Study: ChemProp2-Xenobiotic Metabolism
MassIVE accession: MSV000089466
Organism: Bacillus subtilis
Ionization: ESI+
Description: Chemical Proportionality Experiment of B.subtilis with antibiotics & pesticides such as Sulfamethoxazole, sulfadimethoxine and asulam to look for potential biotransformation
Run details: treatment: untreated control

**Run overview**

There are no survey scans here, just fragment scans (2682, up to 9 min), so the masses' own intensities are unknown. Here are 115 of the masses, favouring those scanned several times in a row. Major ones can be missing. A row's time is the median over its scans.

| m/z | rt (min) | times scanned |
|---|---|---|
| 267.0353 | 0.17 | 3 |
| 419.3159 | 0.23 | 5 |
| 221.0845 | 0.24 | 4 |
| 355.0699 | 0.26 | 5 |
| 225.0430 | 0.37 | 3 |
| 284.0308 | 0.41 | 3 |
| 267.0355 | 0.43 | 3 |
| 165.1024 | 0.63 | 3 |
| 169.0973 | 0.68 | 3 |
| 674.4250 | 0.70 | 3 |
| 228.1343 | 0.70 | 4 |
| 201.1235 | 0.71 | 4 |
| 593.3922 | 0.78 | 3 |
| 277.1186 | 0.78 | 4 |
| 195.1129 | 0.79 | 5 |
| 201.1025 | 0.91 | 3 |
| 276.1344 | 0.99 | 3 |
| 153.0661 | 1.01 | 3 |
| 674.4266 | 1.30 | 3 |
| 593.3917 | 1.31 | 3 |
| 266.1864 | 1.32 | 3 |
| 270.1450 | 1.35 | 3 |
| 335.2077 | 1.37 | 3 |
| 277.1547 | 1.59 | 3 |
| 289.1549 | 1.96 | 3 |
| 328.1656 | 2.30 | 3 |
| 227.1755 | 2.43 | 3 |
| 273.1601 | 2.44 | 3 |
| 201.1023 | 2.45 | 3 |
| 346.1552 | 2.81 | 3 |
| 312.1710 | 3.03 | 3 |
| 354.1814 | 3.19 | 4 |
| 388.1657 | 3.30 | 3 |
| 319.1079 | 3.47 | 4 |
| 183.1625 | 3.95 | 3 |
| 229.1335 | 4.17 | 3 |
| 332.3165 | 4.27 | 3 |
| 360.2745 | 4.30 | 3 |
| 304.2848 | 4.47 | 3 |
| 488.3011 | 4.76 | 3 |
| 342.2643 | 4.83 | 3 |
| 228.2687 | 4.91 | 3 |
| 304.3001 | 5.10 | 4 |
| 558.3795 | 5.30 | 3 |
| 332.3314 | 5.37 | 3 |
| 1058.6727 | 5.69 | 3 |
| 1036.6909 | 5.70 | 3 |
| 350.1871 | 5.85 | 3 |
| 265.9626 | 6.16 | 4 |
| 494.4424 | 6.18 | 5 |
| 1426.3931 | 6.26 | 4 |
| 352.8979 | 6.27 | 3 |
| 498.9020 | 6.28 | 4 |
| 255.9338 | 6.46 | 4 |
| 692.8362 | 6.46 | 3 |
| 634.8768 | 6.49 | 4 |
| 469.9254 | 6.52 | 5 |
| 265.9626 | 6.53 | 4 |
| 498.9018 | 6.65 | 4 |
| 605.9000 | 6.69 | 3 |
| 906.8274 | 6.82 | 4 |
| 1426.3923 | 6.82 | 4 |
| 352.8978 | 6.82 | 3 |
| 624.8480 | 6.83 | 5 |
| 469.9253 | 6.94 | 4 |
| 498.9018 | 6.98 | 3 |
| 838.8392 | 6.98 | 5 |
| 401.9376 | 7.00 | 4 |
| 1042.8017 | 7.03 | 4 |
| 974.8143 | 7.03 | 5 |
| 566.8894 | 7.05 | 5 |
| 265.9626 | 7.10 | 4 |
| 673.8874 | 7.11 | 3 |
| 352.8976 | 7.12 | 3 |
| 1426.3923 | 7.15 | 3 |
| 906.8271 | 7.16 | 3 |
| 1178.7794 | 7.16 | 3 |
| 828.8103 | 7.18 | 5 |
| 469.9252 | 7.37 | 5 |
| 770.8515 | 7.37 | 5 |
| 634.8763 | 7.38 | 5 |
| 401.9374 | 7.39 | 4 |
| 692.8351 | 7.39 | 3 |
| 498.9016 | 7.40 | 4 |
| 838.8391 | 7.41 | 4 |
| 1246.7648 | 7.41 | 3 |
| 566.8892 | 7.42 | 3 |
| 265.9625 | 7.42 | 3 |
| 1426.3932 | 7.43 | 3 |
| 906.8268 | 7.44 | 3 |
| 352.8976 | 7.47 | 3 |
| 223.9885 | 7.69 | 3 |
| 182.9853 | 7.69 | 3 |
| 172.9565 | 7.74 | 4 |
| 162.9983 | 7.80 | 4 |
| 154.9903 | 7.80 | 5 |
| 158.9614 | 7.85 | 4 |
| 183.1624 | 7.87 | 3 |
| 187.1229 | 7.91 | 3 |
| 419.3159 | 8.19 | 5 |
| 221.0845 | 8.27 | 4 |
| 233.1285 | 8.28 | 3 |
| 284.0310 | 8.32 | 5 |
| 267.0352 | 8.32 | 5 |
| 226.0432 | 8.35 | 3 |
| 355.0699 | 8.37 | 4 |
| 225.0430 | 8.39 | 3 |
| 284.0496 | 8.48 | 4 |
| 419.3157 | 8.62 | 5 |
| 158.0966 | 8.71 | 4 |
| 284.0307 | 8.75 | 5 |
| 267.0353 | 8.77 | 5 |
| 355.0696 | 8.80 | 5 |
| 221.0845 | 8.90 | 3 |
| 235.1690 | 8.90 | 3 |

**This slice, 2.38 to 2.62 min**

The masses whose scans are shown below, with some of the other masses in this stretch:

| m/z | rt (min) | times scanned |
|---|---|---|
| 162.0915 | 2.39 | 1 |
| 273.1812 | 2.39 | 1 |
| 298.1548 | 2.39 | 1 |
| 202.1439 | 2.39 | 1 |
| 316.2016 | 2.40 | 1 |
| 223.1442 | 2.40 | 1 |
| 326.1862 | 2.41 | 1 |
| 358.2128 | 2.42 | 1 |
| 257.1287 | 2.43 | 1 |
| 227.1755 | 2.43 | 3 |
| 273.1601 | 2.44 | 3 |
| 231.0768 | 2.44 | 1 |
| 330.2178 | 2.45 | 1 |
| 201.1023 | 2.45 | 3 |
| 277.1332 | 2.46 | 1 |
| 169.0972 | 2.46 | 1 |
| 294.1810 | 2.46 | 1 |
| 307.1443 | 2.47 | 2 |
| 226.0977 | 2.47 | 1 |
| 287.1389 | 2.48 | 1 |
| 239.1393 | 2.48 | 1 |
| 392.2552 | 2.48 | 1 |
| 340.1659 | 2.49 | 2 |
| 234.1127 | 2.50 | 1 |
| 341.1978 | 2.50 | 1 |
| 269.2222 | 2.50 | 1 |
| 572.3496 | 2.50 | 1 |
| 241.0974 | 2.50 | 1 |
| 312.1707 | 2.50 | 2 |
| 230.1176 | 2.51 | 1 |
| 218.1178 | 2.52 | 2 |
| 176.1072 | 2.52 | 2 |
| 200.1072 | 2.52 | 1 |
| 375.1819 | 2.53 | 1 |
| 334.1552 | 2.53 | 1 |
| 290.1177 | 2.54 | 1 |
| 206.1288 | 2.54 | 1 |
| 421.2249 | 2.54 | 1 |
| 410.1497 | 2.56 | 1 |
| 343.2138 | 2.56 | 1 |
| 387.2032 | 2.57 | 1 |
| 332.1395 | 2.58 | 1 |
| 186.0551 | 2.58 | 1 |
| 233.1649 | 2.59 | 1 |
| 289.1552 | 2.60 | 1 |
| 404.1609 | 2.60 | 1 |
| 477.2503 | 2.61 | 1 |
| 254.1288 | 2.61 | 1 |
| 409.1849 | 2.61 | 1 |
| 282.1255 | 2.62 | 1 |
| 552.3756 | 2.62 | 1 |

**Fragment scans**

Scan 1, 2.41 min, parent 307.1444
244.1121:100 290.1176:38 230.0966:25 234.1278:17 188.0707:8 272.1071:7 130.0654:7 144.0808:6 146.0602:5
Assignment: [M+H]+ of C19H18N2O2, probably O=C(O)C1Cc2c([nH]c3ccccc23)C(Cc2ccccc2)N1.
Possible structures for C19H18N2O2 [M+H]+ (probability): O=C(O)C1Cc2c([nH]c3ccccc23)C(Cc2ccccc2)N1, p=70% | something else, p=30%
Assigned peaks: 130.0654 = C9H8N+ indolylmethyl (quinolinium) | 144.0808 = C10H10N+ loss of C9H9NO2 | 146.0602 = C9H8NO+ loss of C10H11NO | 188.0707 = C11H10NO2+ loss of C8H9N | 230.0966 = C17H12N+ loss of C2H7NO2 | 234.1278 = C17H16N+ loss of C2H3NO2 | 244.1121 = C18H14N+ loss of CH5NO2 | 272.1071 = C19H14NO+ loss of H2O + NH3 | 290.1176 = C19H16NO2+ loss of NH3

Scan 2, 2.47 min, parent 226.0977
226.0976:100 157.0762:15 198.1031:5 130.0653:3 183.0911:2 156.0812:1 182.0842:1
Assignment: Ion C13H12N3O+, likely [M+H]+ of C13H11N3O; structure open.
Possible structures for C13H11N3O [M+H]+ (probability): 5-[(Z)-indol-3-ylidenemethyl]-2-methyl-1H-imidazol-4-ol, Cc1nc(O)c(C=C2C=Nc3ccccc32)[nH]1, p=48% | 5-(indol-2-ylidenemethyl)-2-methyl-1H-imidazol-4-ol, Cc1nc(O)c(C=C2C=c3ccccc3=N2)[nH]1, p=18% | something else, p=34%
Assigned peaks: 130.0653 = C9H8N+ loss of C4H4N2O | 156.0812 = C11H10N+ loss of C2H2N2O | 157.0762 = C10H9N2+ loss of C3H3NO | 198.1031 = C12H12N3+ loss of CO | 226.0976 = precursor

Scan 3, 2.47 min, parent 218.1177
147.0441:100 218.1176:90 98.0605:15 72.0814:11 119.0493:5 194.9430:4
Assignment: [M+H]+ of C13H15NO2; best candidate, uncertain: 3-(4-hydroxyphenyl)-1-pyrrolidin-1-ylprop-2-en-1-one, O=C(C=Cc1ccc(O)cc1)N1CCCC1. Class: Cinnamic acids and derivatives.
Possible structures for C13H15NO2 [M+H]+ (probability): 3-(4-hydroxyphenyl)-1-pyrrolidin-1-ylprop-2-en-1-one, O=C(C=Cc1ccc(O)cc1)N1CCCC1, p=64% | something else, p=36%
Assigned peaks: 72.0814 = C4H10N+ loss of C9H6O2 | 98.0605 = C5H8NO+ loss of C8H8O | 119.0493 = C8H7O+ loss of C5H9NO | 147.0441 = C9H7O2+ loss of C4H9N | 218.1176 = precursor

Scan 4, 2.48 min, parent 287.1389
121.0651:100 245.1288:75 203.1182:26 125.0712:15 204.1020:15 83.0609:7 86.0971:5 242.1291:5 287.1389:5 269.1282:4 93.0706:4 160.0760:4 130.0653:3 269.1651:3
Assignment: Composition C16H19N2O3+; not identified further.
Assigned peaks: 83.0609 = C4H7N2+ | 86.0971 = C5H12N+ | 93.0706 = C7H9+ loss of C9H10N2O3 | 121.0651 = C8H9O+ loss of C8H10N2O2 | 125.0712 = C6H9N2O+ loss of C10H10O2 | 203.1182 = C12H15N2O+ loss of C4H4O2 | 204.1020 = C12H14NO2+ loss of C4H5NO | 245.1288 = C14H17N2O2+ loss of C2H2O | 269.1282 = C16H17N2O2+ loss of H2O | 287.1389 = precursor

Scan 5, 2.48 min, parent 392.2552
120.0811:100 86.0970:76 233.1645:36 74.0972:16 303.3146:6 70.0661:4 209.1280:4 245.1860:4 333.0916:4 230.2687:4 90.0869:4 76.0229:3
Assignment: [M+H]+ of C21H33N3O4; a weak lead is Phe-Leu-Leu, CC(C)CC(NC(=O)C(CC(C)C)NC(=O)C(N)Cc1ccccc1)C(=O)O or something close to it. Class: Polypeptides.
Assigned peaks: 70.0661 = C4H8N+ | 74.0972 = C4H12N+ | 86.0970 = C5H12N+ | 120.0811 = C8H10N+ | 209.1280 = C11H17N2O2+ loss of C10H17NO2 | 233.1645 = C14H21N2O+ loss of C7H13NO3 | 245.1860 = C12H25N2O3+ loss of C9H9NO

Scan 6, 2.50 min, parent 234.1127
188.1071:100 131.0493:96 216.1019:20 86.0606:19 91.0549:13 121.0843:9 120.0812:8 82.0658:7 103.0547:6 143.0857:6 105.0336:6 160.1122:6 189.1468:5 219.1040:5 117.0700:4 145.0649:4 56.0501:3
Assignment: Ion C13H16NO3+, likely [M+H]+ of C13H15NO3; structure open.
Assigned peaks: 82.0658 = C5H8N+ loss of C8H8O3 | 86.0606 = C4H8NO+ loss of C9H8O2 | 91.0549 = C7H7+ loss of C6H9NO3 | 103.0547 = C8H7+ loss of C5H9NO3 | 105.0336 = C7H5O+ loss of C6H11NO2 | 117.0700 = C9H9+ loss of C4H7NO3 | 120.0812 = C8H10N+ loss of C5H6O3 | 131.0493 = C9H7O+ loss of C4H9NO2 | 143.0857 = C11H11+ loss of C2H5NO3 | 160.1122 = C11H14N+ loss of C2H2O3 | 188.1071 = C12H14NO+ loss of CH2O2 | 216.1019 = C13H14NO2+ loss of H2O

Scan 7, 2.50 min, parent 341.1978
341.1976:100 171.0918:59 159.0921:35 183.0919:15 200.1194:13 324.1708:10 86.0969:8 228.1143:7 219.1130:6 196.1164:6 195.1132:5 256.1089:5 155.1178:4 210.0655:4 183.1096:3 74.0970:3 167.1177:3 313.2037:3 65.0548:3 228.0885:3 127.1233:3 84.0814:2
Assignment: Ion C19H25N4O2+, likely [M+H]+ of C19H24N4O2; structure open.
Assigned peaks: 74.0970 = C4H12N+ | 84.0814 = C5H10N+ | 86.0969 = C5H12N+ | 127.1233 = C7H15N2+ | 155.1178 = C8H15N2O+ loss of C11H10N2O | 159.0921 = C10H11N2+ loss of C9H14N2O2 | 167.1177 = C9H15N2O+ loss of C10H10N2O | 171.0918 = C11H11N2+ loss of C8H14N2O2 | 183.0919 = C12H11N2+ loss of C7H14N2O2 | 195.1132 = C10H15N2O2+ loss of C9H10N2 | 200.1194 = C12H14N3+ loss of C7H11NO2 | 219.1130 = C12H15N2O2+ loss of C7H10N2 | 228.1143 = C13H14N3O+ loss of C6H11NO | 256.1089 = C14H14N3O2+ loss of C5H11N | 313.2037 = C18H25N4O+ loss of CO | 324.1708 = C19H22N3O2+ loss of NH3 | 341.1976 = precursor

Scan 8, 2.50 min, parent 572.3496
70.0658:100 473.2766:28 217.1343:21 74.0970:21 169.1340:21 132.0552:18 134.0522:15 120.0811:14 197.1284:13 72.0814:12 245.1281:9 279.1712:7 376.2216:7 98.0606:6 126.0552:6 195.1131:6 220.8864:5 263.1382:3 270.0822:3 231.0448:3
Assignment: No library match. Formula: undetermined. By mass alone: 169.1340 C9H17N2O+, 126.0552 C6H8NO2+, 120.0811 C8H10N+, 98.0606 C5H8NO+, 74.0970 C4H12N+, 72.0814 C4H10N+.

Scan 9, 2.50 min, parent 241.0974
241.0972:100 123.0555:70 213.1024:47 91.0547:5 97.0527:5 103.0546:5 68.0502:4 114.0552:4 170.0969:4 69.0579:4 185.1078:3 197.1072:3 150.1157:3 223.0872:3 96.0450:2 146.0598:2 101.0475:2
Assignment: Composition C14H13N2O2+; not identified further.
Assigned peaks: 68.0502 = C4H6N+ loss of C10H7NO2 | 91.0547 = C7H7+ loss of C7H6N2O2 | 103.0546 = C8H7+ loss of C6H6N2O2 | 114.0552 = C5H8NO2+ loss of C9H5N | 123.0555 = C6H7N2O+ loss of C8H6O | 170.0969 = C12H12N+ loss of C2HNO2 | 185.1078 = C12H13N2+ loss of C2O2 | 197.1072 = C13H13N2+ loss of CO2 | 213.1024 = C13H13N2O+ loss of CO | 241.0972 = precursor

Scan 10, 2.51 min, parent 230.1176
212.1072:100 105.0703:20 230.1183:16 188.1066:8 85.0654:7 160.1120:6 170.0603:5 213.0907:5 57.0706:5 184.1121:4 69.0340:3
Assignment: Ion C14H16NO2+, likely [M+H]+ of C14H15NO2; structure open.
Possible structures for C14H15NO2 [M+H]+ (probability): 1-(1H-indol-3-yl)-4-methylpentane-1,2-dione, CC(C)CC(=O)C(=O)c1c[nH]c2ccccc12, p=6% | C#Cc1ccccc1NC(=O)CCCC(C)=O (in silico), p=4% | something else, p=90%
Assigned peaks: 57.0706 = C4H9+ loss of C10H7NO2 | 85.0654 = C5H9O+ loss of C9H7NO | 105.0703 = C8H9+ loss of C6H7NO2 | 160.1120 = C11H14N+ loss of C3H2O2 | 170.0603 = C11H8NO+ loss of C3H8O | 184.1121 = C13H14N+ loss of CH2O2 | 188.1066 = C12H14NO+ loss of C2H2O | 212.1072 = C14H14NO+ loss of H2O | 213.0907 = C14H13O2+ loss of NH3 | 230.1183 = precursor

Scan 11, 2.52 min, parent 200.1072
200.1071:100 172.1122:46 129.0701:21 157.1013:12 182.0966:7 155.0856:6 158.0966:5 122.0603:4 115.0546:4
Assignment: Comes out with scan 3, and together they fit one molecule, C13H15NO2, as [M+H]+ there and [M+H-H2O]+ here. The ion is then C13H14NO+.
Assigned peaks: 115.0546 = C9H7+ loss of C4H7NO | 122.0603 = C7H8NO+ loss of C6H6 | 129.0701 = C10H9+ loss of C3H5NO | 155.0856 = C12H11+ loss of CH3NO | 157.1013 = C12H13+ loss of HNCO | 158.0966 = C11H12N+ loss of C2H2O | 172.1122 = C12H14N+ loss of CO | 182.0966 = C13H12N+ loss of H2O | 200.1071 = precursor

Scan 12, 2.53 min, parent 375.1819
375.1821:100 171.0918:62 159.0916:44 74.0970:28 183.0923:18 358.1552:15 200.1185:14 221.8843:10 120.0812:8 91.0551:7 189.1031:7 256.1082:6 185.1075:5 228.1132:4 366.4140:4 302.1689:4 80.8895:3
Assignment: Ion C22H23N4O2+, likely [M+H]+ of C22H22N4O2; structure open.
Assigned peaks: 74.0970 = C4H12N+ | 91.0551 = C7H7+ | 120.0812 = C8H10N+ | 159.0916 = C10H11N2+ | 171.0918 = C11H11N2+ | 183.0923 = C12H11N2+ loss of C10H12N2O2 | 185.1075 = C12H13N2+ loss of C10H10N2O2 | 189.1031 = C11H13N2O+ loss of C11H10N2O | 200.1185 = C12H14N3+ loss of C10H9NO2 | 228.1132 = C13H14N3O+ loss of C9H9NO | 256.1082 = C14H14N3O2+ loss of C8H9N | 358.1552 = C22H20N3O2+ loss of NH3 | 375.1821 = precursor

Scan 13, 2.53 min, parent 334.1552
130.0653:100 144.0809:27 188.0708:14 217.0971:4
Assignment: Level 2: C20H19N3O2 | [M+H]+ | O=C(O)C(Cc1c[nH]c2ccccc12)NCc1c[nH]c2ccccc12.
Assigned peaks: 130.0653 = C9H8N+ indolylmethyl (quinolinium) | 144.0809 = C10H10N+ loss of C10H10N2O2 | 188.0708 = C11H10NO2+ loss of C9H10N2 | 217.0971 = C12H13N2O2+ loss of C8H7N

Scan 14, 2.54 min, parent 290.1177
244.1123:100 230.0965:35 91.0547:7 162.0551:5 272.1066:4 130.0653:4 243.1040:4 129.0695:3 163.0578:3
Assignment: Elutes with scan 1, and the two masses fit one molecule, C19H18N2O2, as [M+H]+ there and [M+H-NH3]+ here. That would make the ion C19H16NO2+.
Assigned peaks: 91.0547 = C7H7+ loss of C12H9NO2 | 162.0551 = C9H8NO2+ loss of C10H8 | 230.0965 = C17H12N+ loss of C2H4O2 | 244.1123 = C18H14N+ loss of CH2O2

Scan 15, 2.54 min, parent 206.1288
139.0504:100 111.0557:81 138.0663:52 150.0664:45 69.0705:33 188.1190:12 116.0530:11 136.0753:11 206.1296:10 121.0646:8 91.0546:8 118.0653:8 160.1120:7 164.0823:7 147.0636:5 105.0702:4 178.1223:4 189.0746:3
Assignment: Ion C11H16N3O+, likely [M+H]+ of C11H15N3O; structure open.
Possible structures for C11H15N3O [M+H]+ (probability): 5-methyl-N-[(E)-pent-3-enyl]pyrazine-2-carboxamide, CC=CCCNC(=O)c1cnc(C)cn1, p=24% | N-(1-cyclopropylethyl)-5-methylpyrazine-2-carboxamide, Cc1cnc(C(=O)NC(C)C2CC2)cn1, p=4% | something else, p=72%
Assigned peaks: 69.0705 = C5H9+ loss of C6H7N3O | 91.0546 = C7H7+ loss of C4H9N3O | 105.0702 = C8H9+ loss of C3H7N3O | 111.0557 = C5H7N2O+ loss of C6H9N | 118.0653 = C8H8N+ loss of C3H8N2O | 121.0646 = C8H9O+ loss of C3H7N3 | 136.0753 = C8H10NO+ loss of C3H6N2 | 138.0663 = C6H8N3O+ loss of C5H8 | 150.0664 = C7H8N3O+ loss of C4H8 | 164.0823 = C8H10N3O+ loss of C3H6 | 188.1190 = C11H14N3+ loss of H2O | 206.1296 = precursor

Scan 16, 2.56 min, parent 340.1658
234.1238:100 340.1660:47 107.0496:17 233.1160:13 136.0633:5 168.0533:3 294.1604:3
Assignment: Ion C19H22N3O3+, likely [M+H]+ of C19H21N3O3; structure open.
Assigned peaks: 107.0496 = C7H7O+ | 233.1160 = C12H15N3O2+• | 234.1238 = C12H16N3O2+ loss of C7H6O | 340.1660 = precursor

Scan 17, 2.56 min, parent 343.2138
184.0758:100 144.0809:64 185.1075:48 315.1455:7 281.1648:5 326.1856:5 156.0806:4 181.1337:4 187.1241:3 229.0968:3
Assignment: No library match. Formula candidates: C19H27N4O2+ 0.57. Top candidate: [M+H]+ of C19H26N4O2. Under C19H27N4O2+: fragment formulas: 281.1648 C18H21N2O+, 185.1075 C12H13N2+, 184.0758 C12H10NO+, 144.0809 C10H10N+.

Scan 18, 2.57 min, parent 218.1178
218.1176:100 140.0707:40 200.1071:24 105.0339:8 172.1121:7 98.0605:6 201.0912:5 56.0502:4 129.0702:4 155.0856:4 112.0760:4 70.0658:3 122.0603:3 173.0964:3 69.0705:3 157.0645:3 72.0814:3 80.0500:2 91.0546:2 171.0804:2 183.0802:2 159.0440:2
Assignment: Ion C13H16NO2+, likely [M+H]+ of C13H15NO2; structure open.
Possible structures for C13H15NO2 [M+H]+ (probability): 3-benzoylazepan-2-one, O=C1NCCCCC1C(=O)c1ccccc1, p=35% | 3-phenacylpiperidin-2-one, O=C(CC1CCCNC1=O)c1ccccc1 (in silico), p=4% | something else, p=61%
Assigned peaks: 56.0502 = C3H6N+ loss of C10H10O2 | 69.0705 = C5H9+ loss of C8H7NO2 | 70.0658 = C4H8N+ loss of C9H8O2 | 72.0814 = C4H10N+ loss of C9H6O2 | 80.0500 = C5H6N+ loss of C8H10O2 | 91.0546 = C7H7+ loss of C6H9NO2 | 98.0605 = C5H8NO+ loss of C8H8O | 105.0339 = C7H5O+ loss of C6H11NO | 112.0760 = C6H10NO+ loss of C7H6O | 122.0603 = C7H8NO+ loss of C6H8O | 129.0702 = C10H9+ loss of C3H7NO2 | 140.0707 = C7H10NO2+ loss of C6H6 | 155.0856 = C12H11+ loss of CH5NO2 | 157.0645 = C11H9O+ loss of C2H7NO | 159.0440 = C10H7O2+ loss of C3H9N | 171.0804 = C12H11O+ loss of CH5NO | 172.1121 = C12H14N+ loss of CH2O2 | 173.0964 = C12H13O+ loss of CH3NO | 183.0802 = C13H11O+ loss of H2O + NH3 | 200.1071 = C13H14NO+ loss of H2O | 201.0912 = C13H13O2+ loss of NH3 | 218.1176 = precursor

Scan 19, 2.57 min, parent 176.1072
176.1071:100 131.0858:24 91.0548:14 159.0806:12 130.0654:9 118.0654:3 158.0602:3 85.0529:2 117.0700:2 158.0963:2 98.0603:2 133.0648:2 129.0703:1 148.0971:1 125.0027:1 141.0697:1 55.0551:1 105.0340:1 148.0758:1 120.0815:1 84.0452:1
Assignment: Composition C11H14NO+; not identified further.
Assigned peaks: 91.0548 = C7H7+ loss of C4H7NO | 98.0603 = C5H8NO+ loss of C6H6 | 117.0700 = C9H9+ loss of C2H5NO | 118.0654 = C8H8N+ loss of C3H6O | 129.0703 = C10H9+ loss of CH5NO | 130.0654 = C9H8N+ loss of C2H6O | 131.0858 = C10H11+ loss of CH3NO | 133.0648 = C9H9O+ loss of C2H5N | 158.0963 = C11H12N+ loss of H2O | 159.0806 = C11H11O+ loss of NH3 | 176.1071 = precursor

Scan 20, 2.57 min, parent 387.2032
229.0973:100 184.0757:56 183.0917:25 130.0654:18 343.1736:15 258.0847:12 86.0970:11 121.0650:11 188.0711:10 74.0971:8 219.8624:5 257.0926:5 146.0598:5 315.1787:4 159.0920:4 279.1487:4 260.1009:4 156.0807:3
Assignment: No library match. Formula candidates: C20H27N4O4+ 0.41. By mass alone: 130.0654 C9H8N+, 121.0650 C8H9O+, 86.0970 C5H12N+.

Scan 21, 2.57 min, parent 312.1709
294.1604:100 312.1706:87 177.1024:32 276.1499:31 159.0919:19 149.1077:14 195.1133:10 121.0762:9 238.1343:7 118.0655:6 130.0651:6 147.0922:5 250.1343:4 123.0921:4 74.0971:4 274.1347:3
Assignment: Composition C18H22N3O2+; not identified further.
Assigned peaks: 118.0655 = C8H8N+ loss of C10H14N2O2 | 121.0762 = C7H9N2+ loss of C11H13NO2 | 130.0651 = C9H8N+ loss of C9H14N2O2 | 147.0922 = C9H11N2+ loss of C9H11NO2 | 149.1077 = C9H13N2+ loss of C9H9NO2 | 159.0919 = C10H11N2+ loss of C8H11NO2 | 177.1024 = C10H13N2O+ loss of C8H9NO | 195.1133 = C10H15N2O2+ loss of C8H7N | 238.1343 = C15H16N3+ loss of C3H6O2 | 276.1499 = C18H18N3+ loss of 2 H2O | 294.1604 = C18H20N3O+ loss of H2O | 312.1706 = precursor

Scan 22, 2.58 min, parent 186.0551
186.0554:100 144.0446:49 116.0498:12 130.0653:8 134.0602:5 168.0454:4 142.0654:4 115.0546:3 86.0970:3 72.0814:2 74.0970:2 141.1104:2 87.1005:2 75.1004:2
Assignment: Composition C11H8NO2+; not identified further.
Assigned peaks: 115.0546 = C9H7+ loss of C2HNO2 | 116.0498 = C8H6N+ loss of C3H2O2 | 130.0653 = C9H8N+ loss of C2O2 | 142.0654 = C10H8N+ loss of CO2 | 144.0446 = C9H6NO+ loss of C2H2O | 168.0454 = C11H6NO+ loss of H2O | 186.0554 = precursor

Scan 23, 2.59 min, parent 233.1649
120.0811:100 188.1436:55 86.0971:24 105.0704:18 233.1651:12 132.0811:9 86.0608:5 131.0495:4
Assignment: Composition C14H21N2O+; not identified further. Class: Carboxylic acids and derivatives.
Assigned peaks: 86.0608 = C4H8NO+ loss of C10H13N | 86.0971 = C5H12N+ loss of C9H9NO | 105.0704 = C8H9+ loss of C6H12N2O | 120.0811 = C8H10N+ loss of C6H11NO | 132.0811 = C9H10N+ loss of C5H11NO | 188.1436 = C13H18N+ loss of CH3NO | 233.1651 = precursor

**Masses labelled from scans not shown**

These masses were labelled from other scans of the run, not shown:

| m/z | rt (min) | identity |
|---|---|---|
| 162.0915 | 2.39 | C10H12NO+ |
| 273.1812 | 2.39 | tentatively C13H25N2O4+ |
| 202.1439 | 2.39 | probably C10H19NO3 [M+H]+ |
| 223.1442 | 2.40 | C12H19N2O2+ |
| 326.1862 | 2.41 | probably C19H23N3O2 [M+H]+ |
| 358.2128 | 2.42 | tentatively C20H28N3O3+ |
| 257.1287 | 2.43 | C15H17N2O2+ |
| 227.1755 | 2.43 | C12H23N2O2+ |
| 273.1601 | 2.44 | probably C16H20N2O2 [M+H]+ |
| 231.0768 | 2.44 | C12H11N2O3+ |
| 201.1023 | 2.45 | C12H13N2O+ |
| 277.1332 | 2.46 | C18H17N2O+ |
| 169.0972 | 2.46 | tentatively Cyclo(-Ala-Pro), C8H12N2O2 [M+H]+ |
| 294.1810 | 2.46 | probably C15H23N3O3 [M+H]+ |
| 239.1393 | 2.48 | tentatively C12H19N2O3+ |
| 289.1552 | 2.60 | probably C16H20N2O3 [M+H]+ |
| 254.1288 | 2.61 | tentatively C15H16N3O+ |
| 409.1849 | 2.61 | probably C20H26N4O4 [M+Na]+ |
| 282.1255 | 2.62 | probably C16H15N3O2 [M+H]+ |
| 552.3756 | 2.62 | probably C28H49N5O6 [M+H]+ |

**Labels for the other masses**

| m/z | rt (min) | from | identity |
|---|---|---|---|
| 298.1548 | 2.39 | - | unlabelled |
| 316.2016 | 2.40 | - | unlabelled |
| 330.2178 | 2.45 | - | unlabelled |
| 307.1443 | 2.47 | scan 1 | likely O=C(O)C1Cc2c([nH]c3ccccc23)C(Cc2ccccc2)N1, C19H18N2O2 [M+H]+ |
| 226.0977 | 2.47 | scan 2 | probably C13H11N3O [M+H]+ |
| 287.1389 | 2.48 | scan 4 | C16H19N2O3+ |
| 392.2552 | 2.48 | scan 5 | tentatively Phe-Leu-Leu or an isomer, C21H33N3O4 [M+H]+ |
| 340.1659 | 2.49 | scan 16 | probably C19H21N3O3 [M+H]+ |
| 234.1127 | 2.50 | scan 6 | probably C13H15NO3 [M+H]+ |
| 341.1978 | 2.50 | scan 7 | probably C19H24N4O2 [M+H]+ |
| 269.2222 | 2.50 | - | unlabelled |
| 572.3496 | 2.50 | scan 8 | unlabelled |
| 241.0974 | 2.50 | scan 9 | C14H13N2O2+ |
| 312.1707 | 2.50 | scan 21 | C18H22N3O2+ |
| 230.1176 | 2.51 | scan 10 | probably C14H15NO2 [M+H]+ |
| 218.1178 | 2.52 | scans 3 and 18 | tentatively 3-(4-hydroxyphenyl)-1-pyrrolidin-1-ylprop-2-en-1-one, C13H15NO2 [M+H]+ |
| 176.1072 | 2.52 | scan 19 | C11H14NO+ |
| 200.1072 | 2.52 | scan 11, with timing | probably [M+H-H2O]+ of the molecule that gives 218.1178 (C13H15NO2) |
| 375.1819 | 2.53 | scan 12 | probably C22H22N4O2 [M+H]+ |
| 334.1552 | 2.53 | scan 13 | putatively O=C(O)C(Cc1c[nH]c2ccccc12)NCc1c[nH]c2ccccc12, C20H19N3O2 [M+H]+ |
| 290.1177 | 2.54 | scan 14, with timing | probably [M+H-NH3]+ of the molecule that gives 307.1443 (likely O=C(O)C1Cc2c([nH]c3ccccc23)C(Cc2ccccc2)N1) |
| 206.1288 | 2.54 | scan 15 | probably C11H15N3O [M+H]+ |
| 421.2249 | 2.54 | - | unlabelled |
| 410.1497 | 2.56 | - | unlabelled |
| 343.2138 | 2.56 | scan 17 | unlabelled |
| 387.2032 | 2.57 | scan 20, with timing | probably [M+H]+ of the molecule that gives 409.1849 (C20H26N4O4) |
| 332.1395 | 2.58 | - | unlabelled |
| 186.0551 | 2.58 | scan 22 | C11H8NO2+ |
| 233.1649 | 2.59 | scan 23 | C14H21N2O+ |
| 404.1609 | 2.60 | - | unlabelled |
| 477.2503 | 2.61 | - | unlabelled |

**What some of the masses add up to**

- At 2.47 min, 2 masses probably come from one molecule, likely O=C(O)C1Cc2c([nH]c3ccccc23)C(Cc2ccccc2)N1 (C19H18N2O2): 307.1443 [M+H]+ and 290.1177 [M+H-NH3]+.
- At 2.52 min, 2 masses probably come from one molecule, tentatively 3-(4-hydroxyphenyl)-1-pyrrolidin-1-ylprop-2-en-1-one (C13H15NO2): 218.1178 [M+H]+ and 200.1072 [M+H-H2O]+.
- At 2.61 min, 2 masses probably come from one molecule, C20H26N4O4: 409.1849 [M+Na]+ and 387.2032 [M+H]+.